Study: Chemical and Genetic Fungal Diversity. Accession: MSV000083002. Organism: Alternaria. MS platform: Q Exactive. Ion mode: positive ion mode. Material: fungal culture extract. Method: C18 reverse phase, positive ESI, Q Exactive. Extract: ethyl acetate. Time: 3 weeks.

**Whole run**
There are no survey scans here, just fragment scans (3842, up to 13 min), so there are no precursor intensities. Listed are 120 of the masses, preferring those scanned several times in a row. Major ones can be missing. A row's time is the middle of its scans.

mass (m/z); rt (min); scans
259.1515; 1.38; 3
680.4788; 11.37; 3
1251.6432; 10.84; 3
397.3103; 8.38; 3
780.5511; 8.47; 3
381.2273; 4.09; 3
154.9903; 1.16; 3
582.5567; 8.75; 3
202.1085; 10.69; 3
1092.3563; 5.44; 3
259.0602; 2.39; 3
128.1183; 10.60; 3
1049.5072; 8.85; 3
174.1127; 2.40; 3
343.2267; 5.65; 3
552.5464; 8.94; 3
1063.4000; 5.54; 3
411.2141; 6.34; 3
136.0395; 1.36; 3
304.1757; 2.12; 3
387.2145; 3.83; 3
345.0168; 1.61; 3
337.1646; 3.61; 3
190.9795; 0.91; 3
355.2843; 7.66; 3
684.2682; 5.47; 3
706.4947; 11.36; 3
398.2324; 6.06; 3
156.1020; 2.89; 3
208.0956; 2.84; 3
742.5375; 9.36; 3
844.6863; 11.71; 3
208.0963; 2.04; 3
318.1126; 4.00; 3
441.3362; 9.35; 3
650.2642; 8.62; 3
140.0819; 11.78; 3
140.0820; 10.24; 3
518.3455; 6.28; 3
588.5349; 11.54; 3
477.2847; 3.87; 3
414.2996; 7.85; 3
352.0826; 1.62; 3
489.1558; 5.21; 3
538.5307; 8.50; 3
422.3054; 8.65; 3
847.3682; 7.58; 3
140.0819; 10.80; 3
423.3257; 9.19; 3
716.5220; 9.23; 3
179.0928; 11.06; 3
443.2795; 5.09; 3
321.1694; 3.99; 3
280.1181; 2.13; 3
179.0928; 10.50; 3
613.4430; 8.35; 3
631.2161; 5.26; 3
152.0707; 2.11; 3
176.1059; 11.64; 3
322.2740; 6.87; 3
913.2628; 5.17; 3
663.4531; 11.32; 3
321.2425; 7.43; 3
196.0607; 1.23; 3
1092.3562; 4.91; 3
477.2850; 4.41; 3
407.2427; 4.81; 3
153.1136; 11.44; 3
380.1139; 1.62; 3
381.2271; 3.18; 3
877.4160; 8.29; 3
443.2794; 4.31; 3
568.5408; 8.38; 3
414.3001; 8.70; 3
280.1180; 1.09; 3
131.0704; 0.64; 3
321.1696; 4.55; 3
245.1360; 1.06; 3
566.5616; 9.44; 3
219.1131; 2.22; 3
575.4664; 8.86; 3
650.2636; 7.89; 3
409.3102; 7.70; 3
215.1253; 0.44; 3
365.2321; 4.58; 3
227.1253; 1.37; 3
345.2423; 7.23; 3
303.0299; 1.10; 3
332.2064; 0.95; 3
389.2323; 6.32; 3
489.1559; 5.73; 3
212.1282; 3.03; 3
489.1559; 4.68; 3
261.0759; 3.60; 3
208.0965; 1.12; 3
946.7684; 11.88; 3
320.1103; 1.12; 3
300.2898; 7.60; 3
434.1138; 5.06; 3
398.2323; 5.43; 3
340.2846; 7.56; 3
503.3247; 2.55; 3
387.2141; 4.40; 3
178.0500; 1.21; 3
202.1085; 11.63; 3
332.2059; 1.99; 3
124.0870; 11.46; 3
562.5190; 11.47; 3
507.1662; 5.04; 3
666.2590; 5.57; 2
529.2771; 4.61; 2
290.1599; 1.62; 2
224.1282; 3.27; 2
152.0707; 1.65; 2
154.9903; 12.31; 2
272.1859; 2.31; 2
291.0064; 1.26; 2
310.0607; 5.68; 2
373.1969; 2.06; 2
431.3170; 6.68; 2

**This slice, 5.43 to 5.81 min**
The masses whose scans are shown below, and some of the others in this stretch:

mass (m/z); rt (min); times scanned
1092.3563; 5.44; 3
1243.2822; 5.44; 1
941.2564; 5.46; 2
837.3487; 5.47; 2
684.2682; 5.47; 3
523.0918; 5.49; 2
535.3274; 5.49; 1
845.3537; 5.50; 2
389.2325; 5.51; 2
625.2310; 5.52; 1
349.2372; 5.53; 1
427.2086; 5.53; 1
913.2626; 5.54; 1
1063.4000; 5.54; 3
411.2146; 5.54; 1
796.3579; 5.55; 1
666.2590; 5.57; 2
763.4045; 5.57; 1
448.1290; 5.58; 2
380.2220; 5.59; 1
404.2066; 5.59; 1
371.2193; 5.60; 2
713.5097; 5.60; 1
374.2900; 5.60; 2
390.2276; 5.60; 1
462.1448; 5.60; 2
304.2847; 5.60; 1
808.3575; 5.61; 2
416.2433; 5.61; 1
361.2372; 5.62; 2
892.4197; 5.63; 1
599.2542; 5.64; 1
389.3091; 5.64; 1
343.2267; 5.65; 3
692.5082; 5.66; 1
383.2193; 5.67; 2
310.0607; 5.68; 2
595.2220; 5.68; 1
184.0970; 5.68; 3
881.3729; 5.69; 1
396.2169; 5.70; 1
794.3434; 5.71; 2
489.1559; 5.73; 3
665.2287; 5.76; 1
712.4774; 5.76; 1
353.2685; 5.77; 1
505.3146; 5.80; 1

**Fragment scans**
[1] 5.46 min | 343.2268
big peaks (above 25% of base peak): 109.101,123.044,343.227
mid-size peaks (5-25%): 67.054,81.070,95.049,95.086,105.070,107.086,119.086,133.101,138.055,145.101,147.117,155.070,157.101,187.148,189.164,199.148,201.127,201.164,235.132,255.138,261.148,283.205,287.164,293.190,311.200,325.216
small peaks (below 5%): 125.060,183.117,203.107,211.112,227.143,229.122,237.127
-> The ion is C22H31O3+.
Fragment ions: 67.054: C5H7+; 81.070: C6H9+; 95.049: C6H7O+; 95.086: C7H11+; 105.070: C8H9+; 107.086: C8H11+; 109.101: C8H13+; 119.086: C9H11+; 123.044: C7H7O2+; 125.060: C7H9O2+; 133.101: C10H13+; 145.101: C11H13+; 147.117: C11H15+; 155.070: C8H11O3+; 157.101: C12H13+; 183.117: C14H15+; 187.148: C14H19+; 189.164: C14H21+; 199.148: C15H19+; 201.127: C14H17O+; 201.164: C15H21+; 203.107: C13H15O2+; 211.112: C15H15O+; 227.143: C16H19O+; 229.122: C15H17O2+; 255.138: C17H19O2+ loss of C5H12O; 261.148: C16H21O3+ loss of C6H10; 283.205: C20H27O+ loss of C2H4O2; 287.164: C18H23O3+ loss of C4H8; 293.190: C21H25O+; 311.200: C21H27O2+ loss of CH4O; 325.216: C22H29O2+ loss of H2O; 343.227: C22H31O3+ precursor

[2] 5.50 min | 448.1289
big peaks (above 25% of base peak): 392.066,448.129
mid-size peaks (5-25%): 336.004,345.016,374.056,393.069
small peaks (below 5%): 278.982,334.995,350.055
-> Likely metal adduct ion.

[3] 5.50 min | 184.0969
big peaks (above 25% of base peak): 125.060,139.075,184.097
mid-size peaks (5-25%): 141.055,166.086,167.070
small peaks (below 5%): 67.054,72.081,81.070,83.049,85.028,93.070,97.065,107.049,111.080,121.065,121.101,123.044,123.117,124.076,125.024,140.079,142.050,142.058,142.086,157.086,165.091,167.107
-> Ion C9H14NO3+, likely [M+H]+ of C9H13NO3; structure open.
Possible structures for C9H13NO3 [M+H]+ (probability): 15% 3-Aipta, CC(=O)C1=C(O)C(C(C)C)NC1=O; 85% something else
Fragment ions: 72.081: C4H10N+; 81.070: C6H9+; 85.028: C4H5O2+ loss of C5H9NO; 93.070: C7H9+ loss of C2H5NO3; 97.065: C6H9O+ loss of C3H5NO2; 111.080: C7H11O+ loss of C2H3NO2; 121.065: C8H9O+ loss of CH5NO2; 123.044: C7H7O2+ loss of C2H7NO; 124.076: C7H10NO+ loss of C2H4O2; 125.060: C7H9O2+ loss of C2H5NO; 139.075: C8H11O2+ loss of CH3NO; 141.055: C7H9O3+ loss of C2H5N; 142.050: C6H8NO3+ loss of C3H6; 142.086: C7H12NO2+ loss of C2H2O; 157.086: C8H13O3+ loss of HCN; 166.086: C9H12NO2+ loss of H2O; 167.070: C9H11O3+ loss of NH3; 184.097: C9H14NO3+ precursor

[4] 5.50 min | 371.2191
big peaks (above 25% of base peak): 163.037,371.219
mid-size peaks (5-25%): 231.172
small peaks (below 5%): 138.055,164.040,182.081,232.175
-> Ion C21H32NaO4+, likely [M+Na]+ of C21H32O4; structure open.
Possible structures for C21H32O4 [M+Na]+ (probability): 6% ACTG toxin B, CC(C)=CCC=C(C)C1CCC(C)(O)C1CC1=C(O)CCC(O)C1=O; 6% CC(C)=CCCC(C)C1(O)CCC2(C)OC3=C(CC21)C(=O)C(O)CC3; 4% Tricycloalternarene I, CC(C)=CCCC(C)(O)C1CCC2(C)OC3=C(CC12)C(=O)C(O)CC3; 84% something else
Fragment ions: 163.037: C7H8NaO3+; 231.172: C14H24NaO+; 371.219: C21H32NaO4+ precursor

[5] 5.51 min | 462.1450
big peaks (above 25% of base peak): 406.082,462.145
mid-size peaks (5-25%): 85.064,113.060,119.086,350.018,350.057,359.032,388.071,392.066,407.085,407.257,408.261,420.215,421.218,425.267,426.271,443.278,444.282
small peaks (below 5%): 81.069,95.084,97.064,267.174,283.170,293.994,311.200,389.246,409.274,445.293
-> Mass differences fit C4H8 to 406.082. By mass alone: 119.086 C9H11+, 113.060 C6H9O2+.

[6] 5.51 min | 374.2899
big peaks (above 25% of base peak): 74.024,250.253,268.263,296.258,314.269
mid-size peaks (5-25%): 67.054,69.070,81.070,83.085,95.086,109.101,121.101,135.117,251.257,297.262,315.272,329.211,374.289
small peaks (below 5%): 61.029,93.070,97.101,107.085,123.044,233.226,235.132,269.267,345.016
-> Ion C20H40NO5+, likely [M+H]+ of C20H39NO5; structure open. Class: Carboxylic acids and derivatives.
Possible structures for C20H39NO5 [M+H]+ (probability): 12% CCCCCCCCCCCCCC(CC(O)C(N)C(=O)O)OC(C)=O (in silico); 88% something else
Fragment ions: 67.054: C5H7+; 69.070: C5H9+; 74.024: C2H4NO2+; 81.070: C6H9+; 83.085: C6H11+; 95.086: C7H11+; 107.085: C8H11+; 109.101: C8H13+; 121.101: C9H13+; 135.117: C10H15+; 250.253: C17H32N+; 268.263: C17H34NO+; 296.258: C18H34NO2+ loss of C2H6O3; 314.269: C18H36NO3+ loss of C2H4O2; 374.289: C20H40NO5+ precursor

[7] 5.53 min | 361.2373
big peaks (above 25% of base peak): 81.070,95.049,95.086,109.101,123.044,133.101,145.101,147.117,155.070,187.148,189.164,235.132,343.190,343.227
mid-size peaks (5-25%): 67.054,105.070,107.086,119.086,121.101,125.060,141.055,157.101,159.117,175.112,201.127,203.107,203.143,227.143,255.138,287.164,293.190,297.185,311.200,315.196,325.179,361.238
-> Ion C22H33O4+, likely [M+H]+ of C22H32O4; structure open. Class: Prenol lipids.
Fragment ions: 67.054: C5H7+; 81.070: C6H9+; 95.049: C6H7O+; 95.086: C7H11+; 105.070: C8H9+; 107.086: C8H11+; 109.101: C8H13+; 119.086: C9H11+; 121.101: C9H13+; 123.044: C7H7O2+; 125.060: C7H9O2+; 133.101: C10H13+; 141.055: C7H9O3+; 145.101: C11H13+; 147.117: C11H15+; 155.070: C8H11O3+; 157.101: C12H13+; 159.117: C12H15+; 175.112: C12H15O+; 187.148: C14H19+; 189.164: C14H21+; 201.127: C14H17O+; 203.107: C13H15O2+; 203.143: C14H19O+; 227.143: C16H19O+; 235.132: C14H19O3+; 287.164: C18H23O3+ loss of C4H10O; 293.190: C21H25O+; 297.185: C20H25O2+; 311.200: C21H27O2+; 315.196: C20H27O3+ loss of C2H6O; 343.227: C22H31O3+ loss of H2O; 361.238: C22H33O4+ precursor

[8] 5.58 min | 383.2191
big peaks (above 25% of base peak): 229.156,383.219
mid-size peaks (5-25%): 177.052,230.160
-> Elutes with scan 7, and the two masses fit one molecule, C22H32O4, as [M+H]+ there and [M+Na]+ here. The ion is then C22H32NaO4+.
Fragment ions: 177.052: C8H10NaO3+; 229.156: C14H22NaO+; 383.219: C22H32NaO4+ precursor

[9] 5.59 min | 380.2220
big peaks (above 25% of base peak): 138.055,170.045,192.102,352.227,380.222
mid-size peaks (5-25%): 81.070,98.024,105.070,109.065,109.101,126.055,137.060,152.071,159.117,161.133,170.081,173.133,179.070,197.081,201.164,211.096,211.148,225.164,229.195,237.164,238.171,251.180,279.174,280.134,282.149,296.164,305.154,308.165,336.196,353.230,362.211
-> The ion is C24H30NO3+. A better scan would help confirm this.
Fragment ions: 81.070: C6H9+; 98.024: C4H4NO2+; 105.070: C8H9+; 109.065: C7H9O+; 109.101: C8H13+; 126.055: C6H8NO2+; 137.060: C8H9O2+; 138.055: C7H8NO2+; 152.071: C8H10NO2+; 159.117: C12H15+; 161.133: C12H17+; 170.081: C8H12NO3+; 173.133: C13H17+; 179.070: C10H11O3+; 192.102: C11H14NO2+; 201.164: C15H21+; 211.148: C16H19+; 225.164: C17H21+; 229.195: C17H25+; 237.164: C18H21+; 238.171: C18H22+•; 251.180: C19H23+; 279.174: C20H23O+; 280.134: C18H18NO2+; 282.149: C18H20NO2+ loss of C6H10O; 296.164: C19H22NO2+ loss of C5H8O; 305.154: C21H21O2+ loss of C3H9NO; 308.165: C20H22NO2+ loss of C4H8O; 336.196: C22H26NO2+ loss of C2H4O; 352.227: C23H30NO2+ loss of CO; 362.211: C24H28NO2+ loss of H2O; 380.222: C24H30NO3+ precursor

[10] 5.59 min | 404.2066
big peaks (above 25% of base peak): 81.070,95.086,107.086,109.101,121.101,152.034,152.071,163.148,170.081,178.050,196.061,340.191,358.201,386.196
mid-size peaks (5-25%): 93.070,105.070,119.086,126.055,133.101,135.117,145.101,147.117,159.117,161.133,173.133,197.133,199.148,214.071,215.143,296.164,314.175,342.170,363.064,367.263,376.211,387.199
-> Ion C22H30NO6+, likely [M+H]+ of C22H29NO6; structure open.
Fragment ions: 81.070: C6H9+; 93.070: C7H9+; 95.086: C7H11+; 105.070: C8H9+; 107.086: C8H11+; 109.101: C8H13+; 119.086: C9H11+; 121.101: C9H13+; 126.055: C6H8NO2+; 133.101: C10H13+; 135.117: C10H15+; 145.101: C11H13+; 147.117: C11H15+; 152.034: C7H6NO3+; 152.071: C8H10NO2+; 159.117: C12H15+; 161.133: C12H17+; 163.148: C12H19+; 170.081: C8H12NO3+; 173.133: C13H17+; 178.050: C9H8NO3+; 196.061: C9H10NO4+; 197.133: C15H17+; 199.148: C15H19+; 214.071: C9H12NO5+; 215.143: C15H19O+; 296.164: C19H22NO2+; 314.175: C19H24NO3+ loss of C3H6O3; 340.191: C21H26NO3+ loss of CH2O2 + H2O; 342.170: C20H24NO4+ loss of C2H6O2; 358.201: C21H28NO4+ loss of CH2O2; 376.211: C21H30NO5+ loss of CO; 386.196: C22H28NO5+ loss of H2O

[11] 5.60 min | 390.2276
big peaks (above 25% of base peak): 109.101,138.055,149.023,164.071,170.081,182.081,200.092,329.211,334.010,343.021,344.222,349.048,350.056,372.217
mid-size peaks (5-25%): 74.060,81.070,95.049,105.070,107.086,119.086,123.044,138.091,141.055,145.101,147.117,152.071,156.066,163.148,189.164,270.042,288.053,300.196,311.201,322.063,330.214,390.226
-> The ion is C22H32NO5+.
Fragment ions: 74.060: C3H8NO+; 81.070: C6H9+; 95.049: C6H7O+; 105.070: C8H9+; 107.086: C8H11+; 109.101: C8H13+; 119.086: C9H11+; 123.044: C7H7O2+; 138.055: C7H8NO2+; 138.091: C8H12NO+; 141.055: C7H9O3+; 145.101: C11H13+; 147.117: C11H15+; 149.023: C8H5O3+; 152.071: C8H10NO2+; 156.066: C7H10NO3+; 163.148: C12H19+; 164.071: C9H10NO2+; 170.081: C8H12NO3+; 182.081: C9H12NO3+; 189.164: C14H21+; 200.092: C9H14NO4+; 300.196: C19H26NO2+ loss of C3H6O3; 311.201: C21H27O2+ loss of CH5NO3; 329.211: C21H29O3+ loss of CH3NO2; 344.222: C21H30NO3+ loss of CH2O2; 372.217: C22H30NO4+ loss of H2O; 390.226: C22H32NO5+ precursor

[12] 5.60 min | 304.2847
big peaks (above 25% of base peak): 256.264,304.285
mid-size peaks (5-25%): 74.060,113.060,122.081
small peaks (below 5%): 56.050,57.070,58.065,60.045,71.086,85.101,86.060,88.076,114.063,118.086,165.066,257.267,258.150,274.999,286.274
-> The ion is C17H38NO3+. Class: Organonitrogen compounds.
Fragment ions: 56.050: C3H6N+; 57.070: C4H9+; 58.065: C3H8N+; 60.045: C2H6NO+; 71.086: C5H11+; 74.060: C3H8NO+; 86.060: C4H8NO+; 88.076: C4H10NO+; 113.060: C6H9O2+; 118.086: C5H12NO2+; 122.081: C4H12NO3+; 256.264: C16H34NO+ loss of CH4O2; 286.274: C17H36NO2+ loss of H2O; 304.285: C17H38NO3+ precursor

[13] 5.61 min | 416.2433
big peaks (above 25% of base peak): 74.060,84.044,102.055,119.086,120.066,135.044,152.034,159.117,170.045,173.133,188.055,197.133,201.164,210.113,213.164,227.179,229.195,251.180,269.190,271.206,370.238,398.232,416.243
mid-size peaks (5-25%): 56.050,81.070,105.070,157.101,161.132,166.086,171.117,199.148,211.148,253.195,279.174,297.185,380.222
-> Ion C24H34NO5+, likely [M+H]+ of C24H33NO5; structure open.
Fragment ions: 56.050: C3H6N+; 74.060: C3H8NO+; 81.070: C6H9+; 84.044: C4H6NO+; 102.055: C4H8NO2+; 105.070: C8H9+; 119.086: C9H11+; 120.066: C4H10NO3+; 135.044: C8H7O2+; 152.034: C7H6NO3+; 157.101: C12H13+; 159.117: C12H15+; 161.132: C12H17+; 166.086: C9H12NO2+; 170.045: C7H8NO4+; 171.117: C13H15+; 173.133: C13H17+; 188.055: C7H10NO5+; 197.133: C15H17+; 199.148: C15H19+; 201.164: C15H21+; 210.113: C11H16NO3+; 211.148: C16H19+; 213.164: C16H21+; 227.179: C17H23+; 229.195: C17H25+; 251.180: C19H23+; 253.195: C19H25+; 269.190: C19H25O+; 271.206: C19H27O+; 279.174: C20H23O+; 297.185: C20H25O2+; 370.238: C23H32NO3+ loss of CH2O2; 380.222: C24H30NO3+ loss of 2 H2O; 398.232: C24H32NO4+ loss of H2O; 416.243: C24H34NO5+ precursor

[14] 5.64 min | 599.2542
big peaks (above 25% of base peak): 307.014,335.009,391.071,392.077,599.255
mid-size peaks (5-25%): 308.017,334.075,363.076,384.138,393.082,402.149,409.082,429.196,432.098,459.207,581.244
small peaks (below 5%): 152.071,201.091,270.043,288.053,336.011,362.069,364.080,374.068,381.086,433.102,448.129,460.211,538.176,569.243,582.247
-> Ion C28H33F2N8O5+; neutral C28H32F2N8O5, RDBE 16; structure open.
Fragment ions: 384.138: C18H16F2N7O+; 432.098: C18H14F2N6O5+•; 569.243: C27H31F2N8O4+ loss of CH2O; 581.244: C28H31F2N8O4+ loss of H2O; 599.255: C28H33F2N8O5+ precursor

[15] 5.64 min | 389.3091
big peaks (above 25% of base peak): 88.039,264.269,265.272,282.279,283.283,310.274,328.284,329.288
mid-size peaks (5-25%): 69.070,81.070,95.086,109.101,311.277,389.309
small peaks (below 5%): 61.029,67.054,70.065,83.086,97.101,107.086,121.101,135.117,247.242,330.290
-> By mass alone: 109.101 C8H13+, 95.086 C7H11+, 88.039 C3H6NO2+, 81.070 C6H9+, 69.070 C5H9+.

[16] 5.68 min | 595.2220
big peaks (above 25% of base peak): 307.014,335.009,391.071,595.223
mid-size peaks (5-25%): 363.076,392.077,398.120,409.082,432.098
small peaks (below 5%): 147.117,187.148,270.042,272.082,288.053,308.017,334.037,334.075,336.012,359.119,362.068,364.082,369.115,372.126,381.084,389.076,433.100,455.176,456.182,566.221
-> Formula C33H33F3N2O3S ([M+H]+), rings plus double bonds: 17. No structure assigned.
Fragment ions: 147.117: C11H15+; 363.076: C21H13F2N2S+; 432.098: C26H15F3O3+•; 595.223: C33H34F3N2O3S+ precursor

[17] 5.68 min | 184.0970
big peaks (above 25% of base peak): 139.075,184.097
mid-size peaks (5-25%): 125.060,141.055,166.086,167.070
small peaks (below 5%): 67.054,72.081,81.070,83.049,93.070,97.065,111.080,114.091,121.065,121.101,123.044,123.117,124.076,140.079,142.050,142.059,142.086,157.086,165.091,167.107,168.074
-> Ion C9H14NO3+, likely [M+H]+ of C9H13NO3; structure open.
Possible structures for C9H13NO3 [M+H]+ (probability): 15% 3-Aipta, CC(=O)C1=C(O)C(C(C)C)NC1=O; 85% something else
Fragment ions: 67.054: C5H7+; 72.081: C4H10N+; 81.070: C6H9+; 93.070: C7H9+ loss of C2H5NO3; 97.065: C6H9O+ loss of C3H5NO2; 111.080: C7H11O+ loss of C2H3NO2; 121.065: C8H9O+ loss of CH5NO2; 123.044: C7H7O2+ loss of C2H7NO; 124.076: C7H10NO+ loss of C2H4O2; 125.060: C7H9O2+ loss of C2H5NO; 139.075: C8H11O2+ loss of CH3NO; 141.055: C7H9O3+ loss of C2H5N; 142.050: C6H8NO3+ loss of C3H6; 142.086: C7H12NO2+ loss of C2H2O; 157.086: C8H13O3+ loss of HCN; 166.086: C9H12NO2+ loss of H2O; 167.070: C9H11O3+ loss of NH3; 184.097: C9H14NO3+ precursor

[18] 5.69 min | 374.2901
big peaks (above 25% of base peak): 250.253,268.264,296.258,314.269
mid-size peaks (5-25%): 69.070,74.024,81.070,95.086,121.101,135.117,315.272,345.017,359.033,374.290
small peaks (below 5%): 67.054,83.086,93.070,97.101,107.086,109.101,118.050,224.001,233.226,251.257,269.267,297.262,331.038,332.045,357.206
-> Ion C20H40NO5+, likely [M+H]+ of C20H39NO5; structure open. Class: Carboxylic acids and derivatives.
Possible structures for C20H39NO5 [M+H]+ (probability): 12% CCCCCCCCCCCCCC(CC(O)C(N)C(=O)O)OC(C)=O (in silico); 88% something else
Fragment ions: 67.054: C5H7+; 69.070: C5H9+; 74.024: C2H4NO2+; 81.070: C6H9+; 83.086: C6H11+; 95.086: C7H11+; 107.086: C8H11+; 109.101: C8H13+; 118.050: C4H8NO3+; 121.101: C9H13+; 135.117: C10H15+; 250.253: C17H32N+; 268.264: C17H34NO+; 296.258: C18H34NO2+ loss of C2H6O3; 314.269: C18H36NO3+ loss of C2H4O2; 374.290: C20H40NO5+ precursor

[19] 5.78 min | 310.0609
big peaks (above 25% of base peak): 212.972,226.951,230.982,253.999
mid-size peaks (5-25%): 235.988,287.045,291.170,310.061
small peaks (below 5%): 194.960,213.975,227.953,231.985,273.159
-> Likely inorganic or metal-containing ion.

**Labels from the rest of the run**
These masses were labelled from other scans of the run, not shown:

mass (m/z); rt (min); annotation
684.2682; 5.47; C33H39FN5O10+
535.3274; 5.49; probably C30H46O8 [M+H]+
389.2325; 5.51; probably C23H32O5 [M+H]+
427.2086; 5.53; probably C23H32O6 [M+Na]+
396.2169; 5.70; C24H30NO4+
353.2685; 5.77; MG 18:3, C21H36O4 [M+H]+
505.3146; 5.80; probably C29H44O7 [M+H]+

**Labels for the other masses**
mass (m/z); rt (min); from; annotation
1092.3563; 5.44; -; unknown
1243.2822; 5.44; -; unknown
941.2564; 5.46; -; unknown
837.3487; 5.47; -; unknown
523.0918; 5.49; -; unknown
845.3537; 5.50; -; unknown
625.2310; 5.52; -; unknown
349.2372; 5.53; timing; probably [M+H]+ of the molecule that gives 371.2193 (C21H32O4)
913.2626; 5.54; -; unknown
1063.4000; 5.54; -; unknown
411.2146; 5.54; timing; probably [M+Na]+ of the molecule that gives 389.2325 (C23H32O5)
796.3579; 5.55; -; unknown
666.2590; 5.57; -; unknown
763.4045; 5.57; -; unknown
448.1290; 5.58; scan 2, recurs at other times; probably a metal adduct ion (perhaps background, or a peak's tail)
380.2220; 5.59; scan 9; probably C24H30NO3+
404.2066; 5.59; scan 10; probably C22H29NO6 [M+H]+
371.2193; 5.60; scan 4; probably C21H32O4 [M+Na]+
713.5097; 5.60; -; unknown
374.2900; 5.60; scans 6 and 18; probably C20H39NO5 [M+H]+
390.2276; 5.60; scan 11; C22H32NO5+
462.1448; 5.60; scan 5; unknown
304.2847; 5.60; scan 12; C17H38NO3+
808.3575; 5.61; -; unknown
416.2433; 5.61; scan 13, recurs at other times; probably C24H33NO5 [M+H]+ (perhaps background, or a peak's tail)
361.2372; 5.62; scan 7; probably C22H32O4 [M+H]+
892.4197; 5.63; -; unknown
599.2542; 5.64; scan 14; C28H33F2N8O5+
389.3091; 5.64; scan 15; unknown
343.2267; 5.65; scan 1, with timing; probably [M+H-H2O]+ of the molecule that gives 361.2372 (C22H32O4)
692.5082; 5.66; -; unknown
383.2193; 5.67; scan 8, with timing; probably [M+Na]+ of the molecule that gives 361.2372 (C22H32O4)
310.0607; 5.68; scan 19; probably an inorganic or metal-containing ion
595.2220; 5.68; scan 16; probably C33H33F3N2O3S [M+H]+
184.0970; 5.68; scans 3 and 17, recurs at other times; probably C9H13NO3 [M+H]+ (perhaps background, or a peak's tail)
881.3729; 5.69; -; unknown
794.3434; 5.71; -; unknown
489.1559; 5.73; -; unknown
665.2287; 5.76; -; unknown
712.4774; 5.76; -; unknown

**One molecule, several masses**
- At 5.51 min, 2 masses probably come from one molecule, C23H32O5: 389.2325 [M+H]+ and 411.2146 [M+Na]+.
- At 5.60 min, 2 masses probably come from one molecule, C21H32O4: 371.2193 [M+Na]+ and 349.2372 [M+H]+.
- At 5.62 min, 3 masses probably come from one molecule, C22H32O4: 361.2372 [M+H]+, 383.2193 [M+Na]+ and 343.2267 [M+H-H2O]+.